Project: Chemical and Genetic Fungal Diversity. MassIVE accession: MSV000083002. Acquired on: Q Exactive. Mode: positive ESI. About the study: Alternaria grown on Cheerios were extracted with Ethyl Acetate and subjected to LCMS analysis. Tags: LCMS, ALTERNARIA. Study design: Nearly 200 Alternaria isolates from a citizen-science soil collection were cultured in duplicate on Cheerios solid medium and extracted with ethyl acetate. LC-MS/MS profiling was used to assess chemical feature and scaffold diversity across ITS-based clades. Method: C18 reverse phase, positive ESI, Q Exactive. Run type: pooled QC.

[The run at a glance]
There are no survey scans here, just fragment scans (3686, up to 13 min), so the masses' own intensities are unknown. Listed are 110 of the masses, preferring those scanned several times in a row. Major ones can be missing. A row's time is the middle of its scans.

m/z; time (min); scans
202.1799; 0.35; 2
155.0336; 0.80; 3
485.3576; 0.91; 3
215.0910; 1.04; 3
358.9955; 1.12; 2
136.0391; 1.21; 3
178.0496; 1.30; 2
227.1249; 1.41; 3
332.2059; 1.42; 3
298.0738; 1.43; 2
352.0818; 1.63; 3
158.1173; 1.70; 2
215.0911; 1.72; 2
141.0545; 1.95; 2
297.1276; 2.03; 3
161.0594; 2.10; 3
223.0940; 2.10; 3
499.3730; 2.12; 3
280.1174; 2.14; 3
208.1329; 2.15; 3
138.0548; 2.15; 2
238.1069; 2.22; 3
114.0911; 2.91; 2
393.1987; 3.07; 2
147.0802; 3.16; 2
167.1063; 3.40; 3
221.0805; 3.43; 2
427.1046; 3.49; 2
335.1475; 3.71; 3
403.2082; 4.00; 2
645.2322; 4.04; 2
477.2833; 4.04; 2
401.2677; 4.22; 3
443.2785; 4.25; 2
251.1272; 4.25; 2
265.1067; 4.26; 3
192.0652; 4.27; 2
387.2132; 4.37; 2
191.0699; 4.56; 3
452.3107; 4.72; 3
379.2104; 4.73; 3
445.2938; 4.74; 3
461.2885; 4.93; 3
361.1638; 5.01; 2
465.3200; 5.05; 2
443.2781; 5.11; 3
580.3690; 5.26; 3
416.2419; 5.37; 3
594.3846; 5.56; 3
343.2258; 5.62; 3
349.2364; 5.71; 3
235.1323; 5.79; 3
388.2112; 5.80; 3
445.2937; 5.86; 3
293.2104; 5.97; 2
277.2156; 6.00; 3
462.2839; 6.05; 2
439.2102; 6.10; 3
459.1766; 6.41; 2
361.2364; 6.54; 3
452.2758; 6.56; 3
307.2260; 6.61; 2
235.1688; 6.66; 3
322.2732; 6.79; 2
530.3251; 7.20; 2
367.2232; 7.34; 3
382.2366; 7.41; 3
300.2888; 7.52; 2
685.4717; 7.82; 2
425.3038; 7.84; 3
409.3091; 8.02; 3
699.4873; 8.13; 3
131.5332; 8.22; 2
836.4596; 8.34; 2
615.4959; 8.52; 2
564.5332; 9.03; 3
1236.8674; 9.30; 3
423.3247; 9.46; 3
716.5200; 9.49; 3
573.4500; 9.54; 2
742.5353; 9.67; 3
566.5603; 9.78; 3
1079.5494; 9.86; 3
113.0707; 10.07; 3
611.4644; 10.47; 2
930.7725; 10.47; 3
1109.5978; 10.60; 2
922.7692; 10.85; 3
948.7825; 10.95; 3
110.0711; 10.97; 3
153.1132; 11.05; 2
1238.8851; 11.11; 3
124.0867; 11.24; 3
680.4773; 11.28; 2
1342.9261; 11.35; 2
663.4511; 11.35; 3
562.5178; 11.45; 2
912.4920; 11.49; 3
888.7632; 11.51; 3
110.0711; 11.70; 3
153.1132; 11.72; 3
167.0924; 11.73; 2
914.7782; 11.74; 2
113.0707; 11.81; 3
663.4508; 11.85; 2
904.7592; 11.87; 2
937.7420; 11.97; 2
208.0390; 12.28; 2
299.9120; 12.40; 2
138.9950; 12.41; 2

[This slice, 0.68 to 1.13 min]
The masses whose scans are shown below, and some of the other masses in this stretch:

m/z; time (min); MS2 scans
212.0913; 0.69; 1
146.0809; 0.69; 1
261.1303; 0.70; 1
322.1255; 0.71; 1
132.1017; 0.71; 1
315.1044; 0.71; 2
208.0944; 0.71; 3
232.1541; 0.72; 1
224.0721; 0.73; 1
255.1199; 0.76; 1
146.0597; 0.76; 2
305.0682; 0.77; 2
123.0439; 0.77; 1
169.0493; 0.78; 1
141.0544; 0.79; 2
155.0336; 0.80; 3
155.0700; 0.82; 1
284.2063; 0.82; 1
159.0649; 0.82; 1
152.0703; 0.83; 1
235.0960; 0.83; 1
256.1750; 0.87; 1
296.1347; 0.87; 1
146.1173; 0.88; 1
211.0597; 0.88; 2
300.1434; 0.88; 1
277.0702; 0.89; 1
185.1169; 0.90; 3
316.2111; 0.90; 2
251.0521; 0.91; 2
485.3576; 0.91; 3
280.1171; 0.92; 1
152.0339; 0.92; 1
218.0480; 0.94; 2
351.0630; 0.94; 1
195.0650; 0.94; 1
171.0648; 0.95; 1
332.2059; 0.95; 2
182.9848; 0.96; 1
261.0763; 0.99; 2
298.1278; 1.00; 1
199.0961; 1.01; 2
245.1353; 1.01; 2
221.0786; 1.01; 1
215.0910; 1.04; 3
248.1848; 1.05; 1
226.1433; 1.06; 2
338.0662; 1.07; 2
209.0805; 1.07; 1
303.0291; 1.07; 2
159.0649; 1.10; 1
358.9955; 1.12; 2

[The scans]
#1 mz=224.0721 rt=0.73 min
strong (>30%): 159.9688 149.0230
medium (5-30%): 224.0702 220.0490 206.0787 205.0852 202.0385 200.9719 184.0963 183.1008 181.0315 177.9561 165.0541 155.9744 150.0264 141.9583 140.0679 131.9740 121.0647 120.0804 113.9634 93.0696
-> Small ions: 121.0647 C8H9O+, 120.0804 C8H10N+, 93.0696 C7H9+.

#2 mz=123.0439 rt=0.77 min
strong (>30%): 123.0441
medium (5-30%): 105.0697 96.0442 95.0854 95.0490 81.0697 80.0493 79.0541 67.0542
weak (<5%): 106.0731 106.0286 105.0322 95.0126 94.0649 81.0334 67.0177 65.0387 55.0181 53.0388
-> Tentative composition C7H7O2+.

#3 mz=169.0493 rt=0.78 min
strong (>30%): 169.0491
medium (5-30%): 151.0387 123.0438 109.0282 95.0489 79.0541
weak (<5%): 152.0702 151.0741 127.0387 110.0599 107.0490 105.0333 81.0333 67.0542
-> Composition C8H9O4+; not identified further. Estimated probability 1.00.
Peaks:
  67.0542 = C5H7+
  79.0541 = C6H7+ (loss of C2H2O4)
  81.0333 = C5H5O+ (loss of C3H4O3)
  95.0489 = C6H7O+ (loss of C2H2O3)
  105.0333 = C7H5O+ (loss of CH2O2 + H2O)
  107.0490 = C7H7O+ (loss of CH2O3)
  109.0282 = C6H5O2+ (loss of C2H4O2)
  123.0438 = C7H7O2+ (loss of CH2O2)
  127.0387 = C6H7O3+ (loss of C2H2O)
  151.0387 = C8H7O3+ (loss of H2O)
  169.0491 = C8H9O4+ precursor

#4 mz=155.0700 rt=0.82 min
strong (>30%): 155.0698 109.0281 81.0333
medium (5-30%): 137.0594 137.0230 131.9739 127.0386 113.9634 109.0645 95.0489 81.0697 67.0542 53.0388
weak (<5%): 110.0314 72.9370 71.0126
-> Composition C8H11O3+; not identified further. Estimated probability 0.99.
Peaks:
  53.0388 = C4H5+
  67.0542 = C5H7+ (loss of C3H4O3)
  71.0126 = C3H3O2+ (loss of C5H8O)
  81.0333 = C5H5O+ (loss of C3H6O2)
  81.0697 = C6H9+ (loss of C2H2O3)
  95.0489 = C6H7O+ (loss of C2H4O2)
  109.0281 = C6H5O2+ (loss of C2H6O)
  109.0645 = C7H9O+ (loss of CH2O2)
  127.0386 = C6H7O3+ (loss of C2H4)
  137.0594 = C8H9O2+ (loss of H2O)
  155.0698 = C8H11O3+ precursor

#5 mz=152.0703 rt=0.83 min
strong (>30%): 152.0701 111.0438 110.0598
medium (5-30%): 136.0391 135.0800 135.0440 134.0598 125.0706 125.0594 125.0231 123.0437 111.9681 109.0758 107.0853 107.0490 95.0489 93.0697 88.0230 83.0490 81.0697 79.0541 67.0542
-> Composition C8H10NO2+; not identified further. Estimated probability 1.00.
Peaks:
  67.0542 = C5H7+ (loss of C3H3NO2)
  79.0541 = C6H7+ (loss of C2H3NO2)
  81.0697 = C6H9+ (loss of C2HNO2)
  83.0490 = C5H7O+ (loss of C3H3NO)
  93.0697 = C7H9+ (loss of CHNO2)
  95.0489 = C6H7O+ (loss of C2H3NO)
  107.0490 = C7H7O+ (loss of CH3NO)
  110.0598 = C6H8NO+ (loss of C2H2O)
  111.0438 = C6H7O2+ (loss of C2H3N)
  123.0437 = C7H7O2+ (loss of CH3N)
  125.0594 = C7H9O2+ (loss of HCN)
  134.0598 = C8H8NO+ (loss of H2O)
  135.0440 = C8H7O2+ (loss of NH3)
  136.0391 = C7H6NO2+ (loss of CH4)
  152.0701 = C8H10NO2+ precursor

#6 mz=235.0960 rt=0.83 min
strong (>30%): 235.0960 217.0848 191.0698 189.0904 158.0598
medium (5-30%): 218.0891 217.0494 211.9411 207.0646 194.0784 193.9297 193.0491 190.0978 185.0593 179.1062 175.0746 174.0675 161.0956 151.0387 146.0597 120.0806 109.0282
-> C13H15O4+; most likely C13H14O4 as [M+H]+. No structure assigned. Estimated probability 0.95.
Peaks:
  109.0282 = C6H5O2+
  151.0387 = C8H7O3+ (loss of C5H8O)
  161.0956 = C11H13O+ (loss of C2H2O3)
  175.0746 = C11H11O2+ (loss of C2H4O2)
  179.1062 = C11H15O2+ (loss of C2O2)
  185.0593 = C12H9O2+
  189.0904 = C12H13O2+ (loss of CH2O2)
  191.0698 = C11H11O3+ (loss of C2H4O)
  193.0491 = C10H9O4+ (loss of C3H6)
  207.0646 = C11H11O4+ (loss of C2H4)
  217.0848 = C13H13O3+ (loss of H2O)
  235.0960 = C13H15O4+ precursor

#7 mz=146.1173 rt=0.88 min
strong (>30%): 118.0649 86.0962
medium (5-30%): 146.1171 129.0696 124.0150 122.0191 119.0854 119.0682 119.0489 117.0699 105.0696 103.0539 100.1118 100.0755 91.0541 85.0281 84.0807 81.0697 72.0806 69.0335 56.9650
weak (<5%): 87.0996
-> Composition C7H16NO2+; not identified further. Estimated probability 0.99.
Peaks:
  69.0335 = C4H5O+
  72.0806 = C4H10N+ (loss of C3H6O2)
  81.0697 = C6H9+
  84.0807 = C5H10N+ (loss of C2H6O2)
  86.0962 = C5H12N+ (loss of C2H4O2)
  100.0755 = C5H10NO+ (loss of C2H6O)
  100.1118 = C6H14N+ (loss of CH2O2)
  146.1171 = C7H16NO2+ precursor

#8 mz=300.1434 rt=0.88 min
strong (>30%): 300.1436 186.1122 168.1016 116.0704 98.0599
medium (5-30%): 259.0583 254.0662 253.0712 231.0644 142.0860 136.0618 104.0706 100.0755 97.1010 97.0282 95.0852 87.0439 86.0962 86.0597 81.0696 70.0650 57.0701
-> Composition C14H22NO6+; not identified further. Estimated probability 0.93.
Peaks:
  57.0701 = C4H9+
  70.0650 = C4H8N+
  81.0696 = C6H9+
  86.0597 = C4H8NO+
  86.0962 = C5H12N+
  87.0439 = C4H7O2+
  95.0852 = C7H11+
  97.0282 = C5H5O2+
  97.1010 = C7H13+
  98.0599 = C5H8NO+
  100.0755 = C5H10NO+
  104.0706 = C4H10NO2+
  116.0704 = C5H10NO2+
  142.0860 = C7H12NO2+
  168.1016 = C9H14NO2+
  186.1122 = C9H16NO3+
  300.1436 = C14H22NO6+ precursor

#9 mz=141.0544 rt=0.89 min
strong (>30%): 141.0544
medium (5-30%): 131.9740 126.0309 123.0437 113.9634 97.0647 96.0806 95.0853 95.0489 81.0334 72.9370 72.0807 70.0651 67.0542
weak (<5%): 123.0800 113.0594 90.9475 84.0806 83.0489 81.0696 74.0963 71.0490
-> Precursor loses H2O to 123.0437, CO2 to 97.0647, CH2O2 to 95.0489, C2H4O2 to 81.0334. Small ions: 123.0437 C7H7O2+, 113.0594 C6H9O2+, 97.0647 C6H9O+, 95.0489 C6H7O+, 83.0489 C5H7O+, 81.0696 C6H9+, 81.0334 C5H5O+, 74.0963 C4H12N+, 71.0490 C4H7O+, 67.0542 C5H7+.

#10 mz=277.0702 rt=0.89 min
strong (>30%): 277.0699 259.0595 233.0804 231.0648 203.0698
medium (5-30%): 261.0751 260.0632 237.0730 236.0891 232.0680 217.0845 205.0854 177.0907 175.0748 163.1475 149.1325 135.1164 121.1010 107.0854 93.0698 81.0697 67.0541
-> C14H13O6+; most likely C14H12O6 as [M+H]+. No structure assigned. Estimated probability 0.95.
Peaks:
  67.0541 = C5H7+
  81.0697 = C6H9+
  93.0698 = C7H9+
  175.0748 = C11H11O2+
  177.0907 = C11H13O2+ (loss of C3O4)
  203.0698 = C12H11O3+ (loss of C2H2O3)
  205.0854 = C12H13O3+ (loss of C2O3)
  231.0648 = C13H11O4+ (loss of CH2O2)
  233.0804 = C13H13O4+ (loss of CO2)
  259.0595 = C14H11O5+ (loss of H2O)
  277.0699 = C14H13O6+ precursor

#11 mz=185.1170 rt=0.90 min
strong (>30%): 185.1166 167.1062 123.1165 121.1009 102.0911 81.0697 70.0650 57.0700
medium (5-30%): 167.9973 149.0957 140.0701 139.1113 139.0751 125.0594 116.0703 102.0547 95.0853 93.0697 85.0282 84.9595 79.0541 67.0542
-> Precursor loses H2O to 167.1062, 2 H2O to 149.0957, C2H6O to 139.0751, CH2O2 + H2O to 121.1009. Small ions: 140.0701 C7H10NO2+, 139.1113 C9H15O+, 125.0594 C7H9O2+, 123.1165 C9H15+, 121.1009 C9H13+, 116.0703 C5H10NO2+, 95.0853 C7H11+, 93.0697 C7H9+, 85.0282 C4H5O2+, 81.0697 C6H9+, 79.0541 C6H7+, 67.0542 C5H7+, 57.0700 C4H9+.

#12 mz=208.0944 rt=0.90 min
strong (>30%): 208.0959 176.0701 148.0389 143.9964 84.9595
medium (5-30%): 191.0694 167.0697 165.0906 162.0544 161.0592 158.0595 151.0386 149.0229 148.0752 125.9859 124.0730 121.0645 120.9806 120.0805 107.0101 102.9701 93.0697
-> Small ions: 93.0697 C7H9+.

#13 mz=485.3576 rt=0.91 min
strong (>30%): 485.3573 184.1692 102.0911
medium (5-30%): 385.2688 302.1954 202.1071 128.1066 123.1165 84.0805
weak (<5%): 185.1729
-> C26H49N2O6+; most likely C26H48N2O6 as [M+H]+. No structure assigned. Estimated probability 0.98.
Chance of each structure for C26H48N2O6 [M+H]+:
  49% CC1(C)CC(OC(=O)CCC(=O)OC2CC(C)(C)N(CCO)C(C)(C)C2)CC(C)(C)N1CCO
  5% CCON1C(C)(C)CC(OC(=O)CCC(=O)OC2CC(C)(C)N(OCC)C(C)(C)C2)CC1(C)C
  46% none of these
Peaks:
  84.0805 = C5H10N+
  102.0911 = C5H12NO+
  123.1165 = C9H15+
  128.1066 = C7H14NO+
  184.1692 = C11H22NO+
  202.1071 = C9H16NO4+
  302.1954 = C15H28NO5+
  385.2688 = C20H37N2O5+
  485.3573 = C26H49N2O6+ precursor

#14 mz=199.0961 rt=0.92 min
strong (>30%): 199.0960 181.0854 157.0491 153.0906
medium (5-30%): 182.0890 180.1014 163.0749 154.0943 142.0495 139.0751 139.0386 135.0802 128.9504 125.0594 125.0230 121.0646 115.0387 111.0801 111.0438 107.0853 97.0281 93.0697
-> C10H15O4+; most likely C10H14O4 as [M+H]+. No structure assigned. Estimated probability 0.97.
Peaks:
  93.0697 = C7H9+
  97.0281 = C5H5O2+
  107.0853 = C8H11+ (loss of C2H4O4)
  111.0438 = C6H7O2+ (loss of C4H8O2)
  111.0801 = C7H11O+ (loss of C3H4O3)
  115.0387 = C5H7O3+ (loss of C5H8O)
  121.0646 = C8H9O+ (loss of C2H6O3)
  125.0230 = C6H5O3+ (loss of C4H10O)
  125.0594 = C7H9O2+ (loss of C3H6O2)
  135.0802 = C9H11O+ (loss of CH2O2 + H2O)
  139.0386 = C7H7O3+ (loss of C3H8O)
  139.0751 = C8H11O2+ (loss of C2H4O2)
  153.0906 = C9H13O2+ (loss of CH2O2)
  157.0491 = C7H9O4+ (loss of C3H6)
  163.0749 = C10H11O2+ (loss of 2 H2O)
  181.0854 = C10H13O3+ (loss of H2O)
  199.0960 = C10H15O4+ precursor

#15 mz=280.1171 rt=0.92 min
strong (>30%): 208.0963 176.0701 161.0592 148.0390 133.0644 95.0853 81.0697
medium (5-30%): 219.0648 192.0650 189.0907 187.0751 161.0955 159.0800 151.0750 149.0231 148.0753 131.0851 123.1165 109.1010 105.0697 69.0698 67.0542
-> C14H18NO5+; most likely C14H17NO5 as [M+H]+. No structure assigned. Estimated probability 0.77.
Chance of each structure for C14H17NO5 [M+H]+:
  43% C=C1C(O)C2(C(=O)N1OC)C(=CCC)C=CC(=O)C2O
  7% CCC=C1C=CC(=O)C(O)C12C(=O)N(OC)C1(C)OC21
  50% none of these
Peaks:
  67.0542 = C5H7+
  69.0698 = C5H9+
  81.0697 = C6H9+
  95.0853 = C7H11+
  105.0697 = C8H9+
  109.1010 = C8H13+
  123.1165 = C9H15+
  131.0851 = C10H11+
  133.0644 = C9H9O+
  148.0390 = C8H6NO2+
  148.0753 = C9H10NO+
  149.0231 = C8H5O3+
  151.0750 = C9H11O2+
  159.0800 = C11H11O+
  161.0592 = C10H9O2+
  161.0955 = C11H13O+
  176.0701 = C10H10NO2+
  187.0751 = C12H11O2+ (loss of C2H7NO3)
  189.0907 = C12H13O2+ (loss of C2H5NO3)
  192.0650 = C10H10NO3+ (loss of C4H8O2)
  208.0963 = C11H14NO3+ (loss of C3H4O2)
  219.0648 = C12H11O4+ (loss of C2H7NO)

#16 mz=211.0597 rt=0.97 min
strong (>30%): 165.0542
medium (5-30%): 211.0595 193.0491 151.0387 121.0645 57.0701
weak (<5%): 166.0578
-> C10H11O5+; most likely C10H10O5 as [M+H]+. No structure assigned. Estimated probability 0.88.
Peaks:
  121.0645 = C8H9O+ (loss of C2H2O4)
  151.0387 = C8H7O3+ (loss of C2H4O2)
  165.0542 = C9H9O3+ (loss of CH2O2)
  193.0491 = C10H9O4+ (loss of H2O)
  211.0595 = C10H11O5+ precursor

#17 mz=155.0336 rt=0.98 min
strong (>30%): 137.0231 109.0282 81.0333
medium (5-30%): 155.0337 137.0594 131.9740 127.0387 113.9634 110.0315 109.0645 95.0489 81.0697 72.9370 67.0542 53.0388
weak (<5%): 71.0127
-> Composition C7H7O4+; not identified further. Estimated probability 1.00.
Peaks:
  53.0388 = C4H5+
  67.0542 = C5H7+ (loss of C2O4)
  71.0127 = C3H3O2+ (loss of C4H4O2)
  81.0333 = C5H5O+ (loss of C2H2O3)
  109.0282 = C6H5O2+ (loss of CH2O2)
  127.0387 = C6H7O3+ (loss of CO)
  137.0231 = C7H5O3+ (loss of H2O)
  155.0337 = C7H7O4+ precursor

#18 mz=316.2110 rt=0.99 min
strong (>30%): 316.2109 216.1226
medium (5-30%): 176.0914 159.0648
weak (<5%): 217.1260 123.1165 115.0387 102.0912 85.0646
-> [M+H]+ of C16H29NO5; best candidate, uncertain: COC(=O)CCC(=O)OCCN1C(C)(C)CC(O)CC1(C)C. Estimated probability 0.66.
Chance of each structure for C16H29NO5 [M+H]+:
  66% COC(=O)CCC(=O)OCCN1C(C)(C)CC(O)CC1(C)C
  6% C=C(CC(=O)OC)OOCCN1C(C)(C)CC(O)CC1(C)C
  3% COC(=O)CCC(=O)OCCN1C(C)(C)CCC(O)C1(C)C
  25% none of these
Peaks:
  85.0646 = C5H9O+
  102.0912 = C5H12NO+
  115.0387 = C5H7O3+
  123.1165 = C9H15+
  159.0648 = C7H11O4+
  176.0914 = C7H14NO4+
  216.1226 = C10H18NO4+
  316.2109 = C16H30NO5+ precursor

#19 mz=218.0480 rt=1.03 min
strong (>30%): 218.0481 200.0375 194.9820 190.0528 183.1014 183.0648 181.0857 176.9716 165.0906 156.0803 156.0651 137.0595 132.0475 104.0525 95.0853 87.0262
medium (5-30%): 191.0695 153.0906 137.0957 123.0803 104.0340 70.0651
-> Tentative composition C8H12NO4S+. This scan alone may not settle the call. Estimated probability 0.69.
Peaks:
  70.0651 = C4H8N+
  87.0262 = C4H7S+
  95.0853 = C7H11+
  104.0340 = C3H6NO3+
  104.0525 = C4H10NS+
  123.0803 = C8H11O+ (loss of HNO3S)
  132.0475 = C5H10NOS+ (loss of C3H2O3)
  137.0595 = C8H9O2+ (loss of H3NO2S)
  156.0651 = C7H10NO3+ (loss of CH2OS)
  190.0528 = C7H12NO3S+ (loss of CO)
  200.0375 = C8H10NO3S+ (loss of H2O)
  218.0481 = C8H12NO4S+ precursor

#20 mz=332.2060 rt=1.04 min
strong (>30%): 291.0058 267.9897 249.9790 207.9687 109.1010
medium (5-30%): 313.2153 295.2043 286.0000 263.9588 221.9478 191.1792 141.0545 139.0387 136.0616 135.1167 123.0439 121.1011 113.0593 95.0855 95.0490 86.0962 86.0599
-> Composition C16H30NO6+; not identified further. This scan alone may not settle the call. Much of the strong signal is not assigned to this ion.

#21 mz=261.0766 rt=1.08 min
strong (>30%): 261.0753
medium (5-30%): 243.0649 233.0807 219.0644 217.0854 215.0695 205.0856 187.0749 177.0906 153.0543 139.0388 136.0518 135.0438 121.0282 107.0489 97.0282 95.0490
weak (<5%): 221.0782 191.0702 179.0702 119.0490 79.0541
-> Precursor loses CO to 233.0807. Small ions: 153.0543 C8H9O3+, 139.0388 C7H7O3+, 107.0489 C7H7O+, 97.0282 C5H5O2+, 95.0490 C6H7O+, 79.0541 C6H7+.

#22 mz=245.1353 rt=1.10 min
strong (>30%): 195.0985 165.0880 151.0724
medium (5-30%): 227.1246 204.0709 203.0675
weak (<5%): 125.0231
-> Tentative composition C8H17N6O3+. Estimated probability 0.70.
Peaks:
  165.0880 = C6H9N6+
  195.0985 = C7H11N6O+
  227.1246 = C8H15N6O2+ (loss of H2O)

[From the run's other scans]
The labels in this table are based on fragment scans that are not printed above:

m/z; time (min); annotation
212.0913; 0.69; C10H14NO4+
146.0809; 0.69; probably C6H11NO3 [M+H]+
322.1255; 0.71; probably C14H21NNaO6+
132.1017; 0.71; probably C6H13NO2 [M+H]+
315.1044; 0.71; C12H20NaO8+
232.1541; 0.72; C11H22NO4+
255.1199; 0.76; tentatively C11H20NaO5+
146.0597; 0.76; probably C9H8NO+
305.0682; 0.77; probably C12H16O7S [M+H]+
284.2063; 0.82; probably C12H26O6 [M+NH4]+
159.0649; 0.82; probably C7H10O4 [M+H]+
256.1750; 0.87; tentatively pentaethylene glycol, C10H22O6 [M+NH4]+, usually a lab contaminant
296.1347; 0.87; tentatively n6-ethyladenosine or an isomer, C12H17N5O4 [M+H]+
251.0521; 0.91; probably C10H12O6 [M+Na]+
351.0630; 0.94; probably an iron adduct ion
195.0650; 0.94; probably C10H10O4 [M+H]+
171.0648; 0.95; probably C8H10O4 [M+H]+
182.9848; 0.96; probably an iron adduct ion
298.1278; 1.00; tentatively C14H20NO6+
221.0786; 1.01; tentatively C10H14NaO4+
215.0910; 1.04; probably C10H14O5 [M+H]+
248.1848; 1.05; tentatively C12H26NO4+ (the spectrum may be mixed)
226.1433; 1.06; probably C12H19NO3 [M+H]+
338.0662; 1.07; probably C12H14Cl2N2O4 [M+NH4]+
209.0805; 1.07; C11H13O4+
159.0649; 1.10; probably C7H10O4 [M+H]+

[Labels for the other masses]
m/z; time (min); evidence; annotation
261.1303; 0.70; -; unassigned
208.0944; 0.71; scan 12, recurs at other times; unassigned (perhaps background, or a peak's tail)
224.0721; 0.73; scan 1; unassigned
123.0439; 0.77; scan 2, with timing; probably [M+H-2H2O]+ of the molecule that gives 159.0649 (C7H10O4)
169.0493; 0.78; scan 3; C8H9O4+
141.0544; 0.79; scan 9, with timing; probably [M+H-H2O]+ of the molecule that gives 159.0649 (C7H10O4)
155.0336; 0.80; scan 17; C7H7O4+
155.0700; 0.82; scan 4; C8H11O3+
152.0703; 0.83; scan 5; C8H10NO2+
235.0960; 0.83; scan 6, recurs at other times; probably C13H14O4 [M+H]+ (perhaps background, or a peak's tail)
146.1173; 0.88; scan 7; C7H16NO2+
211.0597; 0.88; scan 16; probably C10H10O5 [M+H]+
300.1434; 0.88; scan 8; C14H22NO6+
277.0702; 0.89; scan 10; probably C14H12O6 [M+H]+
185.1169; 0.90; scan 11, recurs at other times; unassigned (perhaps background, or a peak's tail)
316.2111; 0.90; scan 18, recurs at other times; tentatively COC(=O)CCC(=O)OCCN1C(C)(C)CC(O)CC1(C)C, C16H29NO5 [M+H]+, usually a lab contaminant (perhaps background, or a peak's tail)
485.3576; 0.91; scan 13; probably C26H48N2O6 [M+H]+
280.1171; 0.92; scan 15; probably C14H17NO5 [M+H]+
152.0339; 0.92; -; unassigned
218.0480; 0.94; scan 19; tentatively C8H12NO4S+
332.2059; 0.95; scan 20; probably C16H30NO6+ (the spectrum may be mixed)
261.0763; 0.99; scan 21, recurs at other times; unassigned (perhaps background, or a peak's tail)
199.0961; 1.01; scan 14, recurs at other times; probably C10H14O4 [M+H]+ (perhaps background, or a peak's tail)
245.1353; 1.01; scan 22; tentatively C8H17N6O3+
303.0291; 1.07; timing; probably [M+H-H2O]+ of the molecule that gives 338.0662 (C12H14Cl2N2O4)
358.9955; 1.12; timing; probably [M+K]+ of the molecule that gives 338.0662 (C12H14Cl2N2O4)

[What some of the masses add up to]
- At 0.82 min, 3 masses probably come from one molecule, C7H10O4: 159.0649 [M+H]+, 141.0544 [M+H-H2O]+ and 123.0439 [M+H-2H2O]+.
- At 1.07 min, 3 masses probably come from one molecule, C12H14Cl2N2O4: 338.0662 [M+NH4]+, 358.9955 [M+K]+ and 303.0291 [M+H-H2O]+.